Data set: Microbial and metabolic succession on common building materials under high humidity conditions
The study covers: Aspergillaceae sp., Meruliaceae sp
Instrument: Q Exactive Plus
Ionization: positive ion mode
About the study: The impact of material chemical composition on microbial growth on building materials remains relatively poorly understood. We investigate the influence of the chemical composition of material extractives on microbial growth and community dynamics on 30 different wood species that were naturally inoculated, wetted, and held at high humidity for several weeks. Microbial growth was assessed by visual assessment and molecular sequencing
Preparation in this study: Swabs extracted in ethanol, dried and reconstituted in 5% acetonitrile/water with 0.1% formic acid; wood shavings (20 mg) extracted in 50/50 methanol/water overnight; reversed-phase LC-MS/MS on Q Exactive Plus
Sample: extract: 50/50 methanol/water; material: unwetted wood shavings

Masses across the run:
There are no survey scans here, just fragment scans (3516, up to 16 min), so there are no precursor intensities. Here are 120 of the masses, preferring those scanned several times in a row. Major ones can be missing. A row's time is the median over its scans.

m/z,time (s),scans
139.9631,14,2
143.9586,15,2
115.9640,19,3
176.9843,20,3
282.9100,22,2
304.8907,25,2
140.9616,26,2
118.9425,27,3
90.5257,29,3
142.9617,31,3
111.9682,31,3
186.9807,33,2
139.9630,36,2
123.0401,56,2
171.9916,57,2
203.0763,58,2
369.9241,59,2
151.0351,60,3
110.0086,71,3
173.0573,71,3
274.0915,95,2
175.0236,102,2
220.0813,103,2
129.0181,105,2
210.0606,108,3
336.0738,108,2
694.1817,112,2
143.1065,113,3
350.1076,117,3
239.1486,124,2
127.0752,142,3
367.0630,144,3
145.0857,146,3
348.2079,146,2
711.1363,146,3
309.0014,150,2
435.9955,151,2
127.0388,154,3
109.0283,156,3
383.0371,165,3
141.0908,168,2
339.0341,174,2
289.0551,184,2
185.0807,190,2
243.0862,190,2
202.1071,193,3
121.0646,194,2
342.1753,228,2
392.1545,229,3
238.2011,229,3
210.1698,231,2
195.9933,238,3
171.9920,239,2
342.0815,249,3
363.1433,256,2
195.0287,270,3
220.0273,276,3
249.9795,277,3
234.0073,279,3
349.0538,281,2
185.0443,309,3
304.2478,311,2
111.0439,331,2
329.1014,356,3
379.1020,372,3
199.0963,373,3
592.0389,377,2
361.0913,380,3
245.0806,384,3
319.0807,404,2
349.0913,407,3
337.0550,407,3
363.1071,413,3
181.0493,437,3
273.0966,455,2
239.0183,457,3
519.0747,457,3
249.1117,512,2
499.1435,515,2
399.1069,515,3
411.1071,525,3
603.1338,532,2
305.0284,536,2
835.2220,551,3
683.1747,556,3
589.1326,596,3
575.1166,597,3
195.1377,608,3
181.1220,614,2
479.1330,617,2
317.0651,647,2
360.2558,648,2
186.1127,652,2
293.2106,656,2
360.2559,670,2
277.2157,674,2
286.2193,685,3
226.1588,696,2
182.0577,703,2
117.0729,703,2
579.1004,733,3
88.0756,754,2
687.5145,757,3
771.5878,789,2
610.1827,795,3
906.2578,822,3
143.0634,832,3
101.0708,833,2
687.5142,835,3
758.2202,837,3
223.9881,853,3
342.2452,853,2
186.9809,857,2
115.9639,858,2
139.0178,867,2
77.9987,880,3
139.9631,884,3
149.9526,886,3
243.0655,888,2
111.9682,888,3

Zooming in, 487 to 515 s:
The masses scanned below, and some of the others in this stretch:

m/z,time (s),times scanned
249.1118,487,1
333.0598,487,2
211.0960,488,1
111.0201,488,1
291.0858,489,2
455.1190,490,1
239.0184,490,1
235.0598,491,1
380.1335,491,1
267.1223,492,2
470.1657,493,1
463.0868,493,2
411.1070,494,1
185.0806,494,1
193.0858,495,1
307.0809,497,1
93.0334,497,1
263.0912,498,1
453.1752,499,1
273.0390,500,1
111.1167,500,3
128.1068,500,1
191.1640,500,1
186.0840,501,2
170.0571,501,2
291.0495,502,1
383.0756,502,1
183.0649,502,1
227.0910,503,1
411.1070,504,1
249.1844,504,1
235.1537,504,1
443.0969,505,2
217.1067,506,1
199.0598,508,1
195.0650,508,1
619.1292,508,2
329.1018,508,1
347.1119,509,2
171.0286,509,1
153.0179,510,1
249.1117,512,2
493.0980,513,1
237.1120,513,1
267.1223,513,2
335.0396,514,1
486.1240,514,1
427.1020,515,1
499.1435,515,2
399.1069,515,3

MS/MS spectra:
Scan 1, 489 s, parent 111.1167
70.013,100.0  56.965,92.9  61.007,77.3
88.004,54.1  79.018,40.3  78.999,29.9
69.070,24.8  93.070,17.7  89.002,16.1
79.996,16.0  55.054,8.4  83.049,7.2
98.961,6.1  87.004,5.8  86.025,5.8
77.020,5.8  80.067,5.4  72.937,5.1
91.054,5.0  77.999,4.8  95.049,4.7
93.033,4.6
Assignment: Losses from the precursor: C3H6 to 69.070. Ion formula probably C8H15+. Possibly formed in the source. Some main peaks are unassigned, so the spectrum may be mixed.

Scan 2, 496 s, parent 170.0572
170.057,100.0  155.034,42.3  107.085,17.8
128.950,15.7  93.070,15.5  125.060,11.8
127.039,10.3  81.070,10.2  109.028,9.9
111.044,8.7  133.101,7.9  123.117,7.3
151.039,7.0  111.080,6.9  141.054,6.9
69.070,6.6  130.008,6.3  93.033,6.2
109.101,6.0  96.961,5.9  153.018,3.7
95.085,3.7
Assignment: By mass alone: 127.039 C6H7O3+, 125.060 C7H9O2+, 111.044 C6H7O2+, 109.028 C6H5O2+, 93.070 C7H9+.

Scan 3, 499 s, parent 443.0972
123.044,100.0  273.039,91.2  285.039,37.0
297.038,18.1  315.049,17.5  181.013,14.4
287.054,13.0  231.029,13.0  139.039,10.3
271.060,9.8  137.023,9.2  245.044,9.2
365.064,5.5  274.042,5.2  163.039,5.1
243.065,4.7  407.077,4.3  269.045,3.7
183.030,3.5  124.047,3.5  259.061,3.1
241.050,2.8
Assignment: Fragments: 273.039 C14H9O6+, 123.044 C7H7O2+. Ion formula C22H19O10+; adduct and structure open.

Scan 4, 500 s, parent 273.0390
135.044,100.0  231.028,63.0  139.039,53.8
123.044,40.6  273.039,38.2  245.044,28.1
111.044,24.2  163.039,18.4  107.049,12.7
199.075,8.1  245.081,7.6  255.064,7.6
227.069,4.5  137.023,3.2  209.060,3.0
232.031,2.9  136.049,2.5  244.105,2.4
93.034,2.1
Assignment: Losses from the precursor: CO to 245.044, C2H2O to 231.028. Assigned ions: 245.044 C13H9O5+, 231.028 C12H7O5+. Ion formula probably C14H9O6+.

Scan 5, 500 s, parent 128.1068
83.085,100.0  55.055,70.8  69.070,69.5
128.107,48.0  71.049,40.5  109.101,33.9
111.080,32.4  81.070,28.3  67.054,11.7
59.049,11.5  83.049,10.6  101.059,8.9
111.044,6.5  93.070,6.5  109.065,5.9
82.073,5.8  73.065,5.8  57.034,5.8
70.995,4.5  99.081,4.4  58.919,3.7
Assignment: Assigned product ions: 83.085 C6H11+, 69.070 C5H9+, 55.055 C4H7+. Ion formula C7H14NO+; adduct and structure open.

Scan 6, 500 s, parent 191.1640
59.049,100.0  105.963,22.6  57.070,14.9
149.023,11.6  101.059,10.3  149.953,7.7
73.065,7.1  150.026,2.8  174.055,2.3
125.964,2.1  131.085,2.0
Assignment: Assigned ions: 59.049 C3H7O+, 57.070 C4H9+. Likely formula C10H22O3 ([M+H]+, ion C10H23O3+). Likely class: Organooxygen compounds.
Possible structures for C10H22O3 [M+H]+ (probability):
- 20% 1-(1-butoxypropan-2-yloxy)propan-2-ol, CCCCOCC(C)OCC(C)O
- 4% 2-(2-butoxypropoxy)propan-1-ol, CCCCOC(C)COC(C)CO
- 76% other

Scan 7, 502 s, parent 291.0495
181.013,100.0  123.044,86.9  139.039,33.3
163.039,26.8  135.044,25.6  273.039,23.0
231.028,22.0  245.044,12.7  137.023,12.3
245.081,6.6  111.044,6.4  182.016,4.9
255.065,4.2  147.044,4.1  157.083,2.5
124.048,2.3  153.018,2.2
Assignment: Fragments: 273.039 C14H9O6+, 181.013 C8H5O5+, 163.039 C9H7O3+, 139.039 C7H7O3+, 135.044 C8H7O2+, 123.044 C7H7O2+. Likely formula C14H10O7 ([M+H]+, ion C14H11O7+).

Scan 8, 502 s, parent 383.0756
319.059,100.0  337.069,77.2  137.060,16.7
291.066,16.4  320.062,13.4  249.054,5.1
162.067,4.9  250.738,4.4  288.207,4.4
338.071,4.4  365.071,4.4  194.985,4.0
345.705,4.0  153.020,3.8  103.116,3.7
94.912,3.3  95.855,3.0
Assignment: Fragment formulas: 337.069 C19H13O6+, 319.059 C19H11O5+, 137.060 C8H9O2+. Ion formula C20H15O8+; adduct and structure open.

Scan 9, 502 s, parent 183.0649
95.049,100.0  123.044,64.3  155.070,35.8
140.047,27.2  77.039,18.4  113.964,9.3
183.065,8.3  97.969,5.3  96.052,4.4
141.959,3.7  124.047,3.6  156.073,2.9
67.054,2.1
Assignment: Syringaldehyde, C9H10O4, [M+H]+, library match (level 2). SMILES COc1cc(C=O)cc(OC)c1O. (Phenols)

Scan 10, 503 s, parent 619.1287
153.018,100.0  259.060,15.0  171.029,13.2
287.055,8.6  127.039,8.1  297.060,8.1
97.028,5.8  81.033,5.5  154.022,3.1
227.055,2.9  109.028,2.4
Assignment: Assigned product ions: 259.060 C14H11O5+, 171.029 C7H7O5+, 153.018 C7H5O4+. Ion formula C28H27O16+; adduct and structure open.

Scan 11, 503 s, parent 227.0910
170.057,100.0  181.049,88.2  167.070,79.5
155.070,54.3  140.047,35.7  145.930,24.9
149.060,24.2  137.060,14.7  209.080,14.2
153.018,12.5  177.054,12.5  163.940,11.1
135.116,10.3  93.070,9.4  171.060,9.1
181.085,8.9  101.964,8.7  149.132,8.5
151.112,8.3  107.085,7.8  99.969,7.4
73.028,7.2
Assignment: Likely formula C11H14O5 ([M+H]+, ion C11H15O5+). Likely class: Organooxygen compounds.
Possible structures for C11H14O5 [M+H]+ (probability):
- 19% COc1cc(C(=O)CCO)cc(OC)c1O
- 81% other

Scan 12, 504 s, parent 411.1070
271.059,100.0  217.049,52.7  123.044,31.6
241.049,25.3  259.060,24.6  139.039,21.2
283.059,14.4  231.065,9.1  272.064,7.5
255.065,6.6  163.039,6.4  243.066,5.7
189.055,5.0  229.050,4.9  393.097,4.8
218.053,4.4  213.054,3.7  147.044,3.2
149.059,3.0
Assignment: Fragment formulas: 271.059 C15H11O5+, 259.060 C14H11O5+, 241.049 C14H9O4+, 217.049 C12H9O4+, 139.039 C7H7O3+, 123.044 C7H7O2+. Ion formula C22H19O8+; adduct and structure open.

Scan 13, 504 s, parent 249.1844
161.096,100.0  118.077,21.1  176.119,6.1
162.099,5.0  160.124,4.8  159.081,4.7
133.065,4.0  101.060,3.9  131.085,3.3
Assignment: Assigned ions: 161.096 C11H13O+, 133.065 C9H9O+. Ion formula C16H25O2+; adduct and structure open. Possibly formed in the source.

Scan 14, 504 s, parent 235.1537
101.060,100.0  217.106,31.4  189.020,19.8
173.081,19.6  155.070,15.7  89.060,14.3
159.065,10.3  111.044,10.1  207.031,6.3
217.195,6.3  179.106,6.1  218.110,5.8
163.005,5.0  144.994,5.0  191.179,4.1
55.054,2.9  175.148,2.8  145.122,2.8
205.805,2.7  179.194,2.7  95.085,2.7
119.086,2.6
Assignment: Ion formula probably C11H23O5+.

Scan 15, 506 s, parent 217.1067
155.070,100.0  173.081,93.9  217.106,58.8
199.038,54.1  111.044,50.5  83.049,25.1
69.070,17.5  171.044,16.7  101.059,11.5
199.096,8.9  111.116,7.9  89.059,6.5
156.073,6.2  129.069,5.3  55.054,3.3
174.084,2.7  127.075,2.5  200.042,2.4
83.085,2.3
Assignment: Likely formula C10H16O5 ([M+H]+, ion C10H17O5+).

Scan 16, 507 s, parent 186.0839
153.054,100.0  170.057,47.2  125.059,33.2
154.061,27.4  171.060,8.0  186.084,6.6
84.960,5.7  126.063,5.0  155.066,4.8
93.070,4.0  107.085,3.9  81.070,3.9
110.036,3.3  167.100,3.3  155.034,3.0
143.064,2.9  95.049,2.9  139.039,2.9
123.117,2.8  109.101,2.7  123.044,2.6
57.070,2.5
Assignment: Likely 3,4,5-Trimethoxyphenol, COc1cc(O)cc(OC)c1OC or a close isomer (C9H12O4, [M+H]+). Likely class: Phenols. What was isolated is the M+1 isotope of that ion.

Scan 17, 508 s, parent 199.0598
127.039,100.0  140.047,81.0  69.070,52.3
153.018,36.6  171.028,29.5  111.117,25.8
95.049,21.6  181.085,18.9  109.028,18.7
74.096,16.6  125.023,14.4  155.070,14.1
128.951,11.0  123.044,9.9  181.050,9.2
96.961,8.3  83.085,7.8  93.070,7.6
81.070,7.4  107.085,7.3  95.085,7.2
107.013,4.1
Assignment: Assigned ions: 171.028 C7H7O5+, 153.018 C7H5O4+, 127.039 C6H7O3+, 69.070 C5H9+. Likely formula C9H10O5 ([M+H]+, ion C9H11O5+). Likely class: Benzene and substituted derivatives.
Possible structures for C9H10O5 [M+H]+ (probability):
- 27% Ethyl gallate, CCOC(=O)c1cc(O)c(O)c(O)c1
- 9% Syringic acid, COc1cc(C(=O)O)cc(OC)c1O
- 6% 3-Hydroxy-4,5-dimethoxybenzoic acid, COc1cc(C(=O)O)cc(O)c1OC
- 58% other

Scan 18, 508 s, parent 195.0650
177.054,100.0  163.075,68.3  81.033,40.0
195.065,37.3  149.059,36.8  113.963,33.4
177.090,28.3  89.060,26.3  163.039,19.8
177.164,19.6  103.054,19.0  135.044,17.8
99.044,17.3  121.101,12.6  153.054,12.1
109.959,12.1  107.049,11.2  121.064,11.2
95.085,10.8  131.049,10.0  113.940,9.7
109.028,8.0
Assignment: Assigned ions: 177.054 C10H9O3+, 163.039 C9H7O3+, 149.059 C9H9O2+, 135.044 C8H7O2+, 103.054 C8H7+, 81.033 C5H5O+. Likely formula C10H10O4 ([M+H]+, ion C10H11O4+).

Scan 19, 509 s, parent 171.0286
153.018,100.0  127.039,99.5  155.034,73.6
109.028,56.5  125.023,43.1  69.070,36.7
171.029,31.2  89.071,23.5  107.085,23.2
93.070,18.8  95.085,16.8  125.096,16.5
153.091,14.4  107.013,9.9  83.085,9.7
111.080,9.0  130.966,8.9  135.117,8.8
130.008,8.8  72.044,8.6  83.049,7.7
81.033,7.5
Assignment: Losses from the precursor: H2O to 153.018, CO2 to 127.039, CH2O2 to 125.023. Fragments: 153.018 C7H5O4+, 127.039 C6H7O3+. [M+H]+ of C7H6O5; a weak lead is Gallic acid, O=C(O)c1cc(O)c(O)c(O)c1 or something close to it.
Possible structures for C7H6O5 [M+H]+ (probability):
- 9% Gallic acid, O=C(O)c1cc(O)c(O)c(O)c1
- 4% 7-oxabicyclo[4.2.0]octa-1(6),2,4-triene-4,5,8,8-tetrol, Oc1ccc2c(c1O)OC2(O)O
- 87% other

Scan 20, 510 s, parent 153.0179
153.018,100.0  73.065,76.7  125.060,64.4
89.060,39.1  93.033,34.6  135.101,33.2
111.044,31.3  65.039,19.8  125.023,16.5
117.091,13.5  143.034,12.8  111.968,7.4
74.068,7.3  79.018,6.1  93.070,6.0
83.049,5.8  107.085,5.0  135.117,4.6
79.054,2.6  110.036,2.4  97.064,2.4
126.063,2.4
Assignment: Losses from the precursor: CO to 125.023. Assigned ions: 125.023 C6H5O3+, 65.039 C5H5+. Ion formula probably C7H5O4+. Some main peaks are unassigned, so the spectrum may be mixed.

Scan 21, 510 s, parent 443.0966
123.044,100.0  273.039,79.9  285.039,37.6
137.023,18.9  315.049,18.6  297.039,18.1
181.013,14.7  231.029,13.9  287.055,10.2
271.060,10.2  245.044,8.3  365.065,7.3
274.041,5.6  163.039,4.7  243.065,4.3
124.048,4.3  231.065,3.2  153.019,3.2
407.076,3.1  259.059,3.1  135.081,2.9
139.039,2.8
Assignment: Assigned ions: 273.039 C14H9O6+, 123.044 C7H7O2+. Ion formula C22H19O10+; adduct and structure open.

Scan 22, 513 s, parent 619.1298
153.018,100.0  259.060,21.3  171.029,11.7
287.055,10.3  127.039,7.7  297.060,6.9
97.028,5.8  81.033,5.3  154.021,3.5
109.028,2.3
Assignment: Fragments: 259.060 C14H11O5+, 171.029 C7H7O5+, 153.018 C7H5O4+. Ion formula C28H27O16+; adduct and structure open.

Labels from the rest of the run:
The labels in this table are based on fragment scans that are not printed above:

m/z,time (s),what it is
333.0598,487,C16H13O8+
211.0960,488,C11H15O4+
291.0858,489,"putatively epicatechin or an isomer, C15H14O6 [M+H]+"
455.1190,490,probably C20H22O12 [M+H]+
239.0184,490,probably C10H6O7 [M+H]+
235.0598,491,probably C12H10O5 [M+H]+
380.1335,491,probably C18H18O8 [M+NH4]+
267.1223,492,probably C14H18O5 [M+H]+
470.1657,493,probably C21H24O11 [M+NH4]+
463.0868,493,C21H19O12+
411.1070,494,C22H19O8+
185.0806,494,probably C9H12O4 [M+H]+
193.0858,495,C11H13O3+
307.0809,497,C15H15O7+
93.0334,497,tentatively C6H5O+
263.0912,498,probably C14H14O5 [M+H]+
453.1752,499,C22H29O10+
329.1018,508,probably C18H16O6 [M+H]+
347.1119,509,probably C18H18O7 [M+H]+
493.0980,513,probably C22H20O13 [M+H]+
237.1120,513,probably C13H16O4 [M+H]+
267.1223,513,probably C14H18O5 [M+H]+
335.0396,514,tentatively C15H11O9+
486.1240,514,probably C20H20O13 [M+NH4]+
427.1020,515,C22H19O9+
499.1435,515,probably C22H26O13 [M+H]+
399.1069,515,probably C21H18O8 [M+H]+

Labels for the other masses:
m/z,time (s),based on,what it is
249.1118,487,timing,probably [M+H-H2O]+ of the molecule that gives 267.1223 (C14H18O5)
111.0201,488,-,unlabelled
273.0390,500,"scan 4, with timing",probably [M+H-H2O]+ of the molecule that gives 291.0495 (C14H10O7)
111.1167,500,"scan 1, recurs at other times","tentatively C8H15+ (the spectrum may be mixed) (perhaps background, or a peak's tail)"
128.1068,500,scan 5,C7H14NO+
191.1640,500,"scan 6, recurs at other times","probably C10H22O3 [M+H]+ (perhaps background, or a peak's tail)"
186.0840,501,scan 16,perhaps an isotope peak of C9H13O4+
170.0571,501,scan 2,unlabelled
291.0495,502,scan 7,probably C14H10O7 [M+H]+
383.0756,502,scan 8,C20H15O8+
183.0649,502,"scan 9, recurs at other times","putatively Syringaldehyde, C9H10O4 [M+H]+ (perhaps background, or a peak's tail)"
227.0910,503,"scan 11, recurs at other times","probably C11H14O5 [M+H]+ (perhaps background, or a peak's tail)"
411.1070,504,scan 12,C22H19O8+
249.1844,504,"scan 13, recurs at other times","C16H25O2+ (perhaps background, or a peak's tail)"
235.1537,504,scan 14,tentatively C11H23O5+
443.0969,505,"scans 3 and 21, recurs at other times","C22H19O10+ (perhaps background, or a peak's tail)"
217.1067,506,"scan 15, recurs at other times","probably C10H16O5 [M+H]+ (perhaps background, or a peak's tail)"
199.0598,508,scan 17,probably C9H10O5 [M+H]+
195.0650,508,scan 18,probably C10H10O4 [M+H]+
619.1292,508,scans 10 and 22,C28H27O16+
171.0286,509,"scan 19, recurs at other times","tentatively Gallic acid or an isomer, C7H6O5 [M+H]+ (perhaps background, or a peak's tail)"
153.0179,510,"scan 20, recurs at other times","tentatively C7H5O4+ (the spectrum may be mixed) (perhaps background, or a peak's tail)"
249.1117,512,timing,probably [M+H-H2O]+ of the molecule that gives 267.1223 (C14H18O5)

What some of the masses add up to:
- At 492 s, 2 masses probably come from one molecule, C14H18O5: 267.1223 [M+H]+ and 249.1118 [M+H-H2O]+.
- At 502 s, 2 masses probably come from one molecule, C14H10O7: 291.0495 [M+H]+ and 273.0390 [M+H-H2O]+.
- At 513 s, 2 masses probably come from one molecule, C14H18O5: 267.1223 [M+H]+ and 249.1117 [M+H-H2O]+.